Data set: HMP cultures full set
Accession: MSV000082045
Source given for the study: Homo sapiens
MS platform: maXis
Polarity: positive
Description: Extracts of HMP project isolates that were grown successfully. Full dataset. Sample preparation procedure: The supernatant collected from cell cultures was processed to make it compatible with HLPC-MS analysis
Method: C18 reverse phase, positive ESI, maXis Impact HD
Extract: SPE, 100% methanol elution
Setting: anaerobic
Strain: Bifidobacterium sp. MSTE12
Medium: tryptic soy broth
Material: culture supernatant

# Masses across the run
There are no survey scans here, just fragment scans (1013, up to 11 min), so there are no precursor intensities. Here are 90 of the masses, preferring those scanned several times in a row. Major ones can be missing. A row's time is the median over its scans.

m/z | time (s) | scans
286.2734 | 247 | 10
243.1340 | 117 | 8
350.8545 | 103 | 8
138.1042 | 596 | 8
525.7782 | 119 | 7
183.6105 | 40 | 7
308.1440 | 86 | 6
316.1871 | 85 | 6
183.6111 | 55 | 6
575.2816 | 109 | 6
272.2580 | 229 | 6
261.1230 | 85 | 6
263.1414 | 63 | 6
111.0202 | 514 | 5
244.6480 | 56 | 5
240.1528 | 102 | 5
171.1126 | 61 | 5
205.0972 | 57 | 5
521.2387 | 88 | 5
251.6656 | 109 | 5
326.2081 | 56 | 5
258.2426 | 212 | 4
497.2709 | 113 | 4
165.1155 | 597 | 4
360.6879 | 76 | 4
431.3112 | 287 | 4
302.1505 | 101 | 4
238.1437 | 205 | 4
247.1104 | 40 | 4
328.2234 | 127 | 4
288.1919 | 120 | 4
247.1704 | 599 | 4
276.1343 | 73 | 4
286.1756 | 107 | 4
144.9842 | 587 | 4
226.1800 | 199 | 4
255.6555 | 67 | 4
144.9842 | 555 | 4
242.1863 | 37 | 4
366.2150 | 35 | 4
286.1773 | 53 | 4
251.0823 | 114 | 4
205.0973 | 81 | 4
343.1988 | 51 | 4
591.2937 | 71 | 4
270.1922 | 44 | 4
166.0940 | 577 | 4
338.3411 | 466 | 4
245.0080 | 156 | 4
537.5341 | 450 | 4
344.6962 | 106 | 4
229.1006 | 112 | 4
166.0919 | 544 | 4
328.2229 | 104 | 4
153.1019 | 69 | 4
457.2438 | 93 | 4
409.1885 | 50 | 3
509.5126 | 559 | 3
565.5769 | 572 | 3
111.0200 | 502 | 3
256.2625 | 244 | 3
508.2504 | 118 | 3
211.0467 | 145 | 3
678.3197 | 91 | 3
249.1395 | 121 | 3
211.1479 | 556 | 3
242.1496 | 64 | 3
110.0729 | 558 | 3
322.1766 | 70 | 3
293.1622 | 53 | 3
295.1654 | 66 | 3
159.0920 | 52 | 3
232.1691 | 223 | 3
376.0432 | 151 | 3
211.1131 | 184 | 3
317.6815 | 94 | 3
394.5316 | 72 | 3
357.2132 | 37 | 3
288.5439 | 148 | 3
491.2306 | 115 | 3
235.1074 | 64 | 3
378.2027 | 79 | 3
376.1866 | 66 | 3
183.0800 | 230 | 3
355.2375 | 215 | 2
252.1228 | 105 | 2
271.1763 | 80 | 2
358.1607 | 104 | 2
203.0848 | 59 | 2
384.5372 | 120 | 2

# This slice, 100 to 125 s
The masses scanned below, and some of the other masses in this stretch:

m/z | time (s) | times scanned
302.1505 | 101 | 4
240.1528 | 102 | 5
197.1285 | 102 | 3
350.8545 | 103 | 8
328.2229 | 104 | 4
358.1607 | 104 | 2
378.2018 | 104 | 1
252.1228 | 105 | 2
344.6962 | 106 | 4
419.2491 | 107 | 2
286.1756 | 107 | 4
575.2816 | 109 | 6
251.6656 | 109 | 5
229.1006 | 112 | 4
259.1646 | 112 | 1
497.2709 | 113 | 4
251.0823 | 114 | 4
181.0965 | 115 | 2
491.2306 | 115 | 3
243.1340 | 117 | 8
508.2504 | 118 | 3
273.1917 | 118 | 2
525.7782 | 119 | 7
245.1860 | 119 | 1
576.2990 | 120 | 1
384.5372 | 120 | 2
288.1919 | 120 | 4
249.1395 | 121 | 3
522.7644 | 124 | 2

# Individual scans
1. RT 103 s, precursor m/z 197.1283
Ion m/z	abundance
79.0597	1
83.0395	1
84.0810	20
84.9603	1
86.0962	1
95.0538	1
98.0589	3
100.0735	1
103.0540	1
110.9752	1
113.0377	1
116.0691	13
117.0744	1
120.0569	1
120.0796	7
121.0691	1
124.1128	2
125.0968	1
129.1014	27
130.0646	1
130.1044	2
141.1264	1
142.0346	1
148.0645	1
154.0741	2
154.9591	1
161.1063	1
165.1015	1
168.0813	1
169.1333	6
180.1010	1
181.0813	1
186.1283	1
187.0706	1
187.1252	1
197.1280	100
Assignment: The ion is C10H17N2O2+. (p = 0.96).
Annotated peaks:
  197.1280: precursor
  169.1333: C9H17N2O+ loss of CO
  141.1264: C9H17O+ loss of CN2O
  130.0646: C9H8N+
  129.1014: C6H13N2O+ loss of C4H4O
  125.0968: C8H13O+ loss of C2H4N2O
  124.1128: C8H14N+ loss of C2H3NO2
  120.0796: C8H10N+ loss of C2H7NO2
  116.0691: C5H10NO2+ loss of C5H7N
  98.0589: C5H8NO+ loss of C5H9NO
  84.0810: C5H10N+

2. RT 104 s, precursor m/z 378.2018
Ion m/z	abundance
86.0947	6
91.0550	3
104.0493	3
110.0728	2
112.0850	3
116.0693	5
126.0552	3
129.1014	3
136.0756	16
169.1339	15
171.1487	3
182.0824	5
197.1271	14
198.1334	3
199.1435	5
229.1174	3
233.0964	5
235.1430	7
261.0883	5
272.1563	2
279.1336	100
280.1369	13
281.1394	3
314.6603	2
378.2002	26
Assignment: C19H28N3O5+; most likely C19H27N3O5 as [M+H]+. No structure assigned. (p = 0.95). Class: Carboxylic acids and derivatives.
Structure candidates for C19H27N3O5 [M+H]+, most likely first:
  Val-Tyr-Pro, CC(C)C(N)C(=O)NC(Cc1ccc(O)cc1)C(=O)N1CCCC1C(=O)O 0.12
  Val-Pro-Tyr, CC(C)C(N)C(=O)N1CCCC1C(=O)NC(Cc1ccc(O)cc1)C(=O)O 0.07
  not listed 0.81
Annotated peaks:
  378.2002: precursor
  279.1336: C14H19N2O4+ loss of C5H9NO
  235.1430: C13H19N2O2+
  233.0964: C17H13O+
  199.1435: C10H19N2O2+
  197.1271: C10H17N2O2+
  169.1339: C9H17N2O+
  136.0756: C8H10NO+
  116.0693: C5H10NO2+

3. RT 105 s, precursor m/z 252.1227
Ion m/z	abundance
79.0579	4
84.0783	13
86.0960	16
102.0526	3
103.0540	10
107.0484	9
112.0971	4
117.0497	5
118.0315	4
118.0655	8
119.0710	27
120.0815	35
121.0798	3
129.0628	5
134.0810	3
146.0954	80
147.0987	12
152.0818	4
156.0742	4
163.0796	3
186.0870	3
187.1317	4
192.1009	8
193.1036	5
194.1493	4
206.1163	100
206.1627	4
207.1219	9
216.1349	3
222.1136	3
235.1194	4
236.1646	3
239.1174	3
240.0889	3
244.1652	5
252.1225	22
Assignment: C13H18NO4+; most likely C13H17NO4 as [M+H]+. No structure assigned. (p = 0.95). Class: Carboxylic acids and derivatives.
Annotated peaks:
  252.1225: precursor
  206.1163: C12H16NO2+ loss of CH2O2
  192.1009: C11H14NO2+ loss of C2H4O2
  146.0954: C10H12N+
  120.0815: C8H10N+
  119.0710: C5H11O3+
  118.0655: C8H8N+
  107.0484: C7H7O+
  103.0540: C8H7+
  86.0960: C5H12N+

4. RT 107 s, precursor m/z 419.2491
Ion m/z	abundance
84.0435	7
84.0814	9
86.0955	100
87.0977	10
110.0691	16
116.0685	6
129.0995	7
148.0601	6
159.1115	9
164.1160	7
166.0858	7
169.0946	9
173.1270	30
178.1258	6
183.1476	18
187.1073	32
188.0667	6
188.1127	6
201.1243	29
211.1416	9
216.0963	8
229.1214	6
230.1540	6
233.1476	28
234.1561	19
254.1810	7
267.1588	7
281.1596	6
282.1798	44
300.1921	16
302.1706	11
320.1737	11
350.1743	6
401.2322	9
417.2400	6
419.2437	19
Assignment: C18H35N4O7+; most likely C18H34N4O7 as [M+H]+. No structure assigned. (p = 0.92). Class: Polypeptides. This scan alone may not settle the call.
Annotated peaks:
  320.1737: C17H24N2O4+•
  302.1706: C13H24N3O5+
  300.1921: C14H26N3O4+
  282.1798: C14H24N3O3+
  281.1596: C12H25O7+
  267.1588: C15H23O4+
  233.1476: C10H21N2O4+
  230.1540: C15H20NO+
  229.1214: C15H17O2+
  216.0963: C8H14N3O4+
  201.1243: C9H17N2O3+
  188.0667: C6H10N3O4+
  187.1073: C8H15N2O3+
  183.1476: C10H19N2O+
  173.1270: C8H17N2O2+
  166.0858: C9H12NO2+
  159.1115: C7H15N2O2+
  148.0601: C5H10NO4+
  86.0955: C5H12N+
  84.0814: C5H10N+
  84.0435: C4H6NO+

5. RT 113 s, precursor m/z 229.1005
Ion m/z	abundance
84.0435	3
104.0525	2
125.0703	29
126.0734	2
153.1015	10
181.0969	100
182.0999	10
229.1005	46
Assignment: [M+H]+ of C10H16N2O2S; a weak lead is cyclo(methionylpropyl), CSCCC1NC(=O)C2CCCN2C1=O or something close to it. (p = 0.60).
Annotated peaks:
  229.1005: precursor
  181.0969: C9H13N2O2+ loss of CH4S
  153.1015: C8H13N2O+ loss of C2H4OS
  125.0703: C6H9N2O+

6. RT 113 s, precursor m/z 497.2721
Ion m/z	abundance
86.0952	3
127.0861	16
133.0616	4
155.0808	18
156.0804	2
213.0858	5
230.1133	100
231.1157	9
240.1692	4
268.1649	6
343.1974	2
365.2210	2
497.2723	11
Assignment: [M+H]+ of C22H36N6O7; a weak lead is CCC(C)C(NC(=O)C1CCCN1C(=O)CN)C(=O)N1CCCC1C(=O)NC(CC(N)=O)C(=O)O or something close to it. (p = 0.52). Class: Polypeptides.
Annotated peaks:
  497.2723: precursor
  268.1649: C13H22N3O3+
  230.1133: C9H16N3O4+
  213.0858: C9H13N2O4+
  155.0808: C7H11N2O2+
  127.0861: C6H11N2O+

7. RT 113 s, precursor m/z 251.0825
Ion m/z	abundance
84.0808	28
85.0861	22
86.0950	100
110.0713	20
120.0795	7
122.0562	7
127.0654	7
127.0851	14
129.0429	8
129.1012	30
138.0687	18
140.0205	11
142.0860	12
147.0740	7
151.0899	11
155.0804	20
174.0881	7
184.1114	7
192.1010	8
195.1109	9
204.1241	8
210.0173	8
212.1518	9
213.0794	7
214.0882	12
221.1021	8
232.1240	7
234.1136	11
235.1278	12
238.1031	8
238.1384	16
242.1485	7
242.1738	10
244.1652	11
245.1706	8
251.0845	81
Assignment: Elutes with scan 5, and the two masses fit one molecule, C10H16N2O2S, as [M+H]+ there and [M+Na]+ here. From this scan alone: Low-mass fragments fit 86.0950 C5H12N+, 84.0808 C5H10N+. Commonly read as 86.0950 (leucine or isoleucine immonium), 84.0808 (lysine or pipecolate immonium), though other structures fit.

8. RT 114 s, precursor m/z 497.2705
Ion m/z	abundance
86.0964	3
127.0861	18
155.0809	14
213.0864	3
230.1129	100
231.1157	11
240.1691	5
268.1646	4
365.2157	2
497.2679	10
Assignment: [M+H]+ of C22H36N6O7; a weak lead is CCC(C)C(NC(=O)C1CCCN1C(=O)CN)C(=O)N1CCCC1C(=O)NC(CC(N)=O)C(=O)O or something close to it. (p = 0.52). Class: Polypeptides.
Annotated peaks:
  497.2679: precursor
  268.1646: C13H22N3O3+
  240.1691: C12H22N3O2+
  230.1129: C9H16N3O4+
  155.0809: C7H11N2O2+
  127.0861: C6H11N2O+

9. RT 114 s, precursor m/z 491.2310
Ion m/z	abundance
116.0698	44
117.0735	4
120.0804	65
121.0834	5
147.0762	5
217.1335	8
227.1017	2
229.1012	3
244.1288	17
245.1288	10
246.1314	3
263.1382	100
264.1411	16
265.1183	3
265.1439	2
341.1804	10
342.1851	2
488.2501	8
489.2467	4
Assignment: C24H35N4O5S+; most likely C24H34N4O5S as [M+H]+. No structure assigned. (p = 0.99). Class: Polypeptides.
Structure candidates for C24H34N4O5S [M+H]+, most likely first:
  CSCCC(NC(=O)C1CCCN1)C(=O)NC(Cc1ccccc1)C(=O)N1CCCC1C(=O)O (in silico) 0.15
  not listed 0.85
Annotated peaks:
  263.1382: C14H19N2O3+
  245.1288: C14H17N2O2+
  244.1288: C10H18N3O4+
  217.1335: C13H17N2O+
  147.0762: C5H11N2O3+
  120.0804: C8H10N+
  116.0698: C5H10NO2+

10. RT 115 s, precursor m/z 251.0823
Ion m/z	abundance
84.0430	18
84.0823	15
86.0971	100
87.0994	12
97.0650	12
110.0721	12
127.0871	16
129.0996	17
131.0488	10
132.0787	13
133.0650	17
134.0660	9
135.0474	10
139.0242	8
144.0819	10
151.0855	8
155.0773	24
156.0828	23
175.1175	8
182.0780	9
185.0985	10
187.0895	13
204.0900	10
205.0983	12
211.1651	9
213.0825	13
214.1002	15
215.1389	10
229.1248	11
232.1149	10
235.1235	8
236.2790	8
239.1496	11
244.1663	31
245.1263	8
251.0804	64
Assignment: Comes out with scan 5, and the two masses fit one molecule, C10H16N2O2S, as [M+H]+ there and [M+Na]+ here. So this ion is probably C10H16N2NaO2S+.
Annotated peaks:
  251.0804: precursor
  213.0825: C10H15NO2S+•
  187.0895: C8H15N2OS+ loss of C2HNaO
  156.0828: C8H14NS+ loss of C2H2NNaO2
  151.0855: C8H11N2O+ loss of C2H5NaOS
  135.0474: C5H11O2S+
  133.0650: C9H9O+
  132.0787: C7H11NNa+
  131.0488: C9H7O+
  127.0871: C6H11N2O+
  97.0650: C6H9O+
  86.0971: C5H12N+

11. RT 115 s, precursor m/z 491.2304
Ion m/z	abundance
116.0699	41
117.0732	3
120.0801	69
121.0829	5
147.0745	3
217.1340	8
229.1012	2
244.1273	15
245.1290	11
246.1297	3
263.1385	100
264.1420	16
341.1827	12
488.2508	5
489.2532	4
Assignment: C24H35N4O5S+; most likely C24H34N4O5S as [M+H]+. No structure assigned. (p = 0.99). Class: Polypeptides.
Structure candidates for C24H34N4O5S [M+H]+, most likely first:
  CSCCC(NC(=O)C1CCCN1)C(=O)NC(Cc1ccccc1)C(=O)N1CCCC1C(=O)O (in silico) 0.15
  not listed 0.85
Annotated peaks:
  263.1385: C14H19N2O3+
  245.1290: C14H17N2O2+
  217.1340: C13H17N2O+
  120.0801: C8H10N+
  116.0699: C5H10NO2+

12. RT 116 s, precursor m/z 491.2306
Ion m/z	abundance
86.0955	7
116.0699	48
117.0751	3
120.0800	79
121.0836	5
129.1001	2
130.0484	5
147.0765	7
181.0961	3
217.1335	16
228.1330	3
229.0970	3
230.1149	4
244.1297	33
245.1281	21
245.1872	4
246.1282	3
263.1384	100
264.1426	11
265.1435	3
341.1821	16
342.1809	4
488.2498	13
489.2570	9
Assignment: C24H35N4O5S+; most likely C24H34N4O5S as [M+H]+. No structure assigned. (p = 0.97). Class: Polypeptides.
Structure candidates for C24H34N4O5S [M+H]+, most likely first:
  CSCCC(NC(=O)C1CCCN1)C(=O)NC(Cc1ccccc1)C(=O)N1CCCC1C(=O)O (in silico) 0.15
  not listed 0.85
Annotated peaks:
  263.1384: C14H19N2O3+
  245.1281: C14H17N2O2+
  217.1335: C13H17N2O+
  147.0765: C5H11N2O3+
  120.0800: C8H10N+
  116.0699: C5H10NO2+
  86.0955: C5H12N+

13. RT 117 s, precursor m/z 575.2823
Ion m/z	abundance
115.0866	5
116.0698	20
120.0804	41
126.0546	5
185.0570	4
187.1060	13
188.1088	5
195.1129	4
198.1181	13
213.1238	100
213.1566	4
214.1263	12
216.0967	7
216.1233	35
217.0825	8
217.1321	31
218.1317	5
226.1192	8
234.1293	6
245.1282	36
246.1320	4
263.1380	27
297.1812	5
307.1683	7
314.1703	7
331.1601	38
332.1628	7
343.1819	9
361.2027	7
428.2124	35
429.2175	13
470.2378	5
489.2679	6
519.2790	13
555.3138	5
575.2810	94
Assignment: Likely NC(=O)CCC(NC(=O)C1CCCN1C(=O)C1CCCN1C(=O)C(N)Cc1ccccc1)C(=O)NC(CO)C(=O)O or a close isomer (C27H38N6O8, [M+H]+). (p = 0.70).
Annotated peaks:
  575.2810: precursor
  519.2790: C26H39N4O7+ loss of CN2O
  470.2378: C24H32N5O5+
  428.2124: C18H30N5O7+
  343.1819: C11H27N4O8+
  331.1601: C13H23N4O6+
  314.1703: C14H24N3O5+
  307.1683: C21H23O2+
  263.1380: C14H19N2O3+
  245.1282: C14H17N2O2+
  217.1321: C13H17N2O+
  216.0967: C8H14N3O4+
  213.1238: C10H17N2O3+
  195.1129: C10H15N2O2+
  126.0546: C6H8NO2+
  120.0804: C8H10N+
  116.0698: C5H10NO2+
  115.0866: C5H11N2O+

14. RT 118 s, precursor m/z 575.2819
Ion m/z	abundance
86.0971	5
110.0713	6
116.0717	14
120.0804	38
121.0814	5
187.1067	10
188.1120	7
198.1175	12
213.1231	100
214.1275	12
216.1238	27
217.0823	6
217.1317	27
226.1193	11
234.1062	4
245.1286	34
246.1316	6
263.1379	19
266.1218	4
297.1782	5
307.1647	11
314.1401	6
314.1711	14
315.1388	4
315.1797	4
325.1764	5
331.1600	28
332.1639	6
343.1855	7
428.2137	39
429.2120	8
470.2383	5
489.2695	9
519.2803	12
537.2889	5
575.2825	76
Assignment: [M+H]+ of C27H38N6O8; a weak lead is NC(=O)CCC(NC(=O)C1CCCN1C(=O)C1CCCN1C(=O)C(N)Cc1ccccc1)C(=O)NC(CO)C(=O)O or something close to it. (p = 0.70).
Annotated peaks:
  575.2825: precursor
  519.2803: C26H39N4O7+ loss of CN2O
  489.2695: C25H37N4O6+ loss of C2H2N2O2
  470.2383: C24H32N5O5+
  429.2120: C22H29N4O5+
  331.1600: C13H23N4O6+
  314.1711: C14H24N3O5+
  266.1218: C10H20NO7+
  263.1379: C14H19N2O3+
  245.1286: C14H17N2O2+
  213.1231: C10H17N2O3+
  187.1067: C8H15N2O3+
  120.0804: C8H10N+
  110.0713: C5H8N3+
  86.0971: C5H12N+

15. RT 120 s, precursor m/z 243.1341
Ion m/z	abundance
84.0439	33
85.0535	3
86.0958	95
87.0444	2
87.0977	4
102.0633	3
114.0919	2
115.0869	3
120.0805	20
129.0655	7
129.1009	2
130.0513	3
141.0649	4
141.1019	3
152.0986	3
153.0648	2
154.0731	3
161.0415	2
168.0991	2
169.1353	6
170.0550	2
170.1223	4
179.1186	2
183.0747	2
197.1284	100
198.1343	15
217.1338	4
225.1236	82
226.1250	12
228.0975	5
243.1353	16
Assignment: C11H19N2O4+; most likely C11H18N2O4 as [M+H]+. No structure assigned. (p = 0.80). Class: Carboxylic acids and derivatives.
Structure candidates for C11H18N2O4 [M+H]+, most likely first:
  3-(5-butan-2-yl-3,6-dioxopiperazin-2-yl)propanoic acid, CCC(C)C1NC(=O)C(CCC(=O)O)NC1=O 0.07
  PyroglutamylIsoleucine, CCC(C)C(NC(=O)C1CCC(=O)N1)C(=O)O 0.06
  Pyroglutamylleucine, CC(C)CC(NC(=O)C1CCC(=O)N1)C(=O)O 0.05
  not listed 0.82
Annotated peaks:
  243.1353: precursor
  225.1236: C11H17N2O3+ loss of H2O
  197.1284: C10H17N2O2+ loss of CH2O2
  141.0649: C6H9N2O2+
  129.0655: C5H9N2O2+
  120.0805: C8H10N+
  86.0958: C5H12N+
  84.0439: C4H6NO+

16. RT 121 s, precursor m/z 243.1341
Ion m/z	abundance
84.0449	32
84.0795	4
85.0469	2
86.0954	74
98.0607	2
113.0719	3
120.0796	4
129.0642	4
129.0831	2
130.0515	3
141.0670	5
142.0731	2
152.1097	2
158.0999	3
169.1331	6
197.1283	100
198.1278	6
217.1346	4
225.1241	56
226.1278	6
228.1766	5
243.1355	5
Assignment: C11H19N2O4+; most likely C11H18N2O4 as [M+H]+. No structure assigned. (p = 0.82). Class: Carboxylic acids and derivatives.
Structure candidates for C11H18N2O4 [M+H]+, most likely first:
  3-(5-butan-2-yl-3,6-dioxopiperazin-2-yl)propanoic acid, CCC(C)C1NC(=O)C(CCC(=O)O)NC1=O 0.07
  PyroglutamylIsoleucine, CCC(C)C(NC(=O)C1CCC(=O)N1)C(=O)O 0.06
  Pyroglutamylleucine, CC(C)CC(NC(=O)C1CCC(=O)N1)C(=O)O 0.05
  not listed 0.82
Annotated peaks:
  243.1355: precursor
  225.1241: C11H17N2O3+ loss of H2O
  197.1283: C10H17N2O2+ loss of CH2O2
  169.1331: C9H17N2O+ loss of C2H2O3
  86.0954: C5H12N+
  84.0449: C4H6NO+

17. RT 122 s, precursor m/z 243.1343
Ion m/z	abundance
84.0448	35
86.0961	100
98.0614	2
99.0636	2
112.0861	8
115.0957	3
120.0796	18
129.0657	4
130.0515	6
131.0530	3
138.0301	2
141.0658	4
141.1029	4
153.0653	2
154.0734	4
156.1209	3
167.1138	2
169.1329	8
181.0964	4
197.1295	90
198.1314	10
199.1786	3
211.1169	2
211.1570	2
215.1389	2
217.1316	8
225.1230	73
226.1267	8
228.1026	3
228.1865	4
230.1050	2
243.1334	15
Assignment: C11H19N2O4+; most likely C11H18N2O4 as [M+H]+. No structure assigned. (p = 0.80). Class: Carboxylic acids and derivatives.
Structure candidates for C11H18N2O4 [M+H]+, most likely first:
  3-(5-butan-2-yl-3,6-dioxopiperazin-2-yl)propanoic acid, CCC(C)C1NC(=O)C(CCC(=O)O)NC1=O 0.07
  PyroglutamylIsoleucine, CCC(C)C(NC(=O)C1CCC(=O)N1)C(=O)O 0.06
  Pyroglutamylleucine, CC(C)CC(NC(=O)C1CCC(=O)N1)C(=O)O 0.05
  not listed 0.82
Annotated peaks:
  243.1334: precursor
  225.1230: C11H17N2O3+ loss of H2O
  169.1329: C9H17N2O+ loss of C2H2O3
  141.0658: C6H9N2O2+
  129.0657: C5H9N2O2+
  120.0796: C8H10N+
  86.0961: C5H12N+
  84.0448: C4H6NO+

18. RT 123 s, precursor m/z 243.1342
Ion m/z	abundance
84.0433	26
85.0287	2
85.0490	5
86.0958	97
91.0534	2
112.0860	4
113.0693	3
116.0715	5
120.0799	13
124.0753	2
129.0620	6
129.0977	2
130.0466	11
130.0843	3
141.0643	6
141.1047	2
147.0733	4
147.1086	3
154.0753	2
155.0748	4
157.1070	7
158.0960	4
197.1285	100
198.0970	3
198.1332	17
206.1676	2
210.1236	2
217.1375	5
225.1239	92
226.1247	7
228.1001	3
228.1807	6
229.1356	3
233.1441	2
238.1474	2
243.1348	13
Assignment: C11H19N2O4+; most likely C11H18N2O4 as [M+H]+. No structure assigned. (p = 0.96). Class: Carboxylic acids and derivatives.
Structure candidates for C11H18N2O4 [M+H]+, most likely first:
  CC(C)CC1NC(=O)C(CCC(=O)O)NC1=O 0.38
  Pyroglutamylleucine, CC(C)CC(NC(=O)C1CCC(=O)N1)C(=O)O 0.06
  3-(5-butan-2-yl-3,6-dioxopiperazin-2-yl)propanoic acid, CCC(C)C1NC(=O)C(CCC(=O)O)NC1=O 0.06
  not listed 0.50
Annotated peaks:
  243.1348: precursor
  225.1239: C11H17N2O3+ loss of H2O
  197.1285: C10H17N2O2+ loss of CH2O2
  141.0643: C6H9N2O2+
  120.0799: C8H10N+
  116.0715: C5H10NO2+
  86.0958: C5H12N+
  84.0433: C4H6NO+

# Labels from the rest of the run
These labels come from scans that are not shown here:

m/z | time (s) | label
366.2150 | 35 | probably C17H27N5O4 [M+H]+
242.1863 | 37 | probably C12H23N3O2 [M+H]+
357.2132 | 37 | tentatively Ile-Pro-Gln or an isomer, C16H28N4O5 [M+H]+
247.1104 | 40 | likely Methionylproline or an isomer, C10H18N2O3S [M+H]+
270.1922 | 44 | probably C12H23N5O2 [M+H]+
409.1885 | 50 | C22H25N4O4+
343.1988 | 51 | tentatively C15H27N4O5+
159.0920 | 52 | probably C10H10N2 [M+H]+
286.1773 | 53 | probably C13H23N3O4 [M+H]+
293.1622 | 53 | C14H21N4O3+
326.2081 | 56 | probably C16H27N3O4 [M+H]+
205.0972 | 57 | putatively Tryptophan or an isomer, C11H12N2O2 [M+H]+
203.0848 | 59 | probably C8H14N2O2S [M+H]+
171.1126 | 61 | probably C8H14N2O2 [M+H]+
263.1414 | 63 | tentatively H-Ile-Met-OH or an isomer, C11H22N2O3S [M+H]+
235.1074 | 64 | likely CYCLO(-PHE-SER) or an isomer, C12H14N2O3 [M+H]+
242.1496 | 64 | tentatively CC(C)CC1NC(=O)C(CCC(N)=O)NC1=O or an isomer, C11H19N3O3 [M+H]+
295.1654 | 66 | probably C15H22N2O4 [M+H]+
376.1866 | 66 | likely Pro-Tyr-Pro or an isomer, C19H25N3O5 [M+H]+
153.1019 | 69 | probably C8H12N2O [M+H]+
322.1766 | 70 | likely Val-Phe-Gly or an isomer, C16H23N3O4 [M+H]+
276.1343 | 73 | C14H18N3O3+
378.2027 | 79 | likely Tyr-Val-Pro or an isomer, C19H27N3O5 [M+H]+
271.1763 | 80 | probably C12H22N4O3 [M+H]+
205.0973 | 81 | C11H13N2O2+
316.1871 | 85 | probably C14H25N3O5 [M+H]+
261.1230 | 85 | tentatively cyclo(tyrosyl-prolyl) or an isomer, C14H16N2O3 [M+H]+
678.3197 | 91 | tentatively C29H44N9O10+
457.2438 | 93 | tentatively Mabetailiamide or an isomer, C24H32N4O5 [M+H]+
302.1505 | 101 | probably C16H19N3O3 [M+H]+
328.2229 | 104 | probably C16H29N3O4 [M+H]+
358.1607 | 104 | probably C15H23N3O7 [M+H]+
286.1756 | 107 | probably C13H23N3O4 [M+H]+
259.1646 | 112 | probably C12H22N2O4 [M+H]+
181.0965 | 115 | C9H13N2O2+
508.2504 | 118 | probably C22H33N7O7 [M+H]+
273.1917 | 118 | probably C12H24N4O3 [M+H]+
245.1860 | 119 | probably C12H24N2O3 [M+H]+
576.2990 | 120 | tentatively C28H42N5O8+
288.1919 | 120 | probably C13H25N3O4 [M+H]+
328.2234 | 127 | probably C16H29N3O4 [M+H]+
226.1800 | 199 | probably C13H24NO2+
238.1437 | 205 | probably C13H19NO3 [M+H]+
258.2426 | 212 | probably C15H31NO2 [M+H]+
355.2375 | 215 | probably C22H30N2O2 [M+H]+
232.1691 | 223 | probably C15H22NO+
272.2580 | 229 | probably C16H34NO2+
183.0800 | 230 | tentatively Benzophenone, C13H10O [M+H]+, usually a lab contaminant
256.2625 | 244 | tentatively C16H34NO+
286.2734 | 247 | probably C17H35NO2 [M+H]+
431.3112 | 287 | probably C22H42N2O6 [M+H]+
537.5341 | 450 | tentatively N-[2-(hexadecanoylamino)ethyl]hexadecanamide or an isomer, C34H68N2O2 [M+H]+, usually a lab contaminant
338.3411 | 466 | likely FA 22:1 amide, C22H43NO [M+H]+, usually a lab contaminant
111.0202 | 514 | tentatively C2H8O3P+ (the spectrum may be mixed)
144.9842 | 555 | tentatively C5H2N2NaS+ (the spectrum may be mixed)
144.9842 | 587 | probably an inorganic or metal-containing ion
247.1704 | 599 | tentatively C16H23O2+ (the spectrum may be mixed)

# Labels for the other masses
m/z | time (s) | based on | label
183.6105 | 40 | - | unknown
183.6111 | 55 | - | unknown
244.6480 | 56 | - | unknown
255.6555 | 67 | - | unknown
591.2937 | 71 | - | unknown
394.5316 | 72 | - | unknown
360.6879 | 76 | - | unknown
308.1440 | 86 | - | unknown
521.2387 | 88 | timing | probably [2M+H]+ of the molecule that gives 261.1230 (tentatively cyclo(tyrosyl-prolyl) or an isomer)
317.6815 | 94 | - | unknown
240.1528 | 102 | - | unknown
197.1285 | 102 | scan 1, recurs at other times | C10H17N2O2+ (perhaps background, or a peak's tail)
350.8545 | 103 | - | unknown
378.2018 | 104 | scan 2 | probably C19H27N3O5 [M+H]+
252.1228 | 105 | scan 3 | probably C13H17NO4 [M+H]+
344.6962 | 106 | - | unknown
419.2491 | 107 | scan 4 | probably C18H34N4O7 [M+H]+
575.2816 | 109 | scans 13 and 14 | likely NC(=O)CCC(NC(=O)C1CCCN1C(=O)C1CCCN1C(=O)C(N)Cc1ccccc1)C(=O)NC(CO)C(=O)O or an isomer, C27H38N6O8 [M+H]+
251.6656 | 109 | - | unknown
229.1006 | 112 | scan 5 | tentatively cyclo(methionylpropyl) or an isomer, C10H16N2O2S [M+H]+
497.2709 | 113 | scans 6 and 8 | tentatively CCC(C)C(NC(=O)C1CCCN1C(=O)CN)C(=O)N1CCCC1C(=O)NC(CC(N)=O)C(=O)O or an isomer, C22H36N6O7 [M+H]+
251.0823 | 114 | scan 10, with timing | probably [M+Na]+ of the molecule that gives 229.1006 (tentatively cyclo(methionylpropyl) or an isomer)
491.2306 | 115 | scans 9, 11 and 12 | probably C24H34N4O5S [M+H]+
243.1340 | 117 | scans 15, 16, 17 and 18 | probably C11H18N2O4 [M+H]+
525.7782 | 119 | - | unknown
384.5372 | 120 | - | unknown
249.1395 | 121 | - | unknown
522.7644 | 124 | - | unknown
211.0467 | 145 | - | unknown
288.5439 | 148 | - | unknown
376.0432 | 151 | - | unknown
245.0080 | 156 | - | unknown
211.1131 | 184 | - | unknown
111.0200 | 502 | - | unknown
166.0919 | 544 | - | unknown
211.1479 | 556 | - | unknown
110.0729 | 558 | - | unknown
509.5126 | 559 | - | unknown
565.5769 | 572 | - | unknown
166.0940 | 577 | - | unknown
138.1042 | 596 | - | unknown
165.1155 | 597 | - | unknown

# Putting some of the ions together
- At 85 s, 2 masses probably come from one molecule, tentatively cyclo(tyrosyl-prolyl) or an isomer (C14H16N2O3): 261.1230 [M+H]+ and 521.2387 [2M+H]+.
- At 112 s, 2 masses probably come from one molecule, tentatively cyclo(methionylpropyl) or an isomer (C10H16N2O2S): 229.1006 [M+H]+ and 251.0823 [M+Na]+.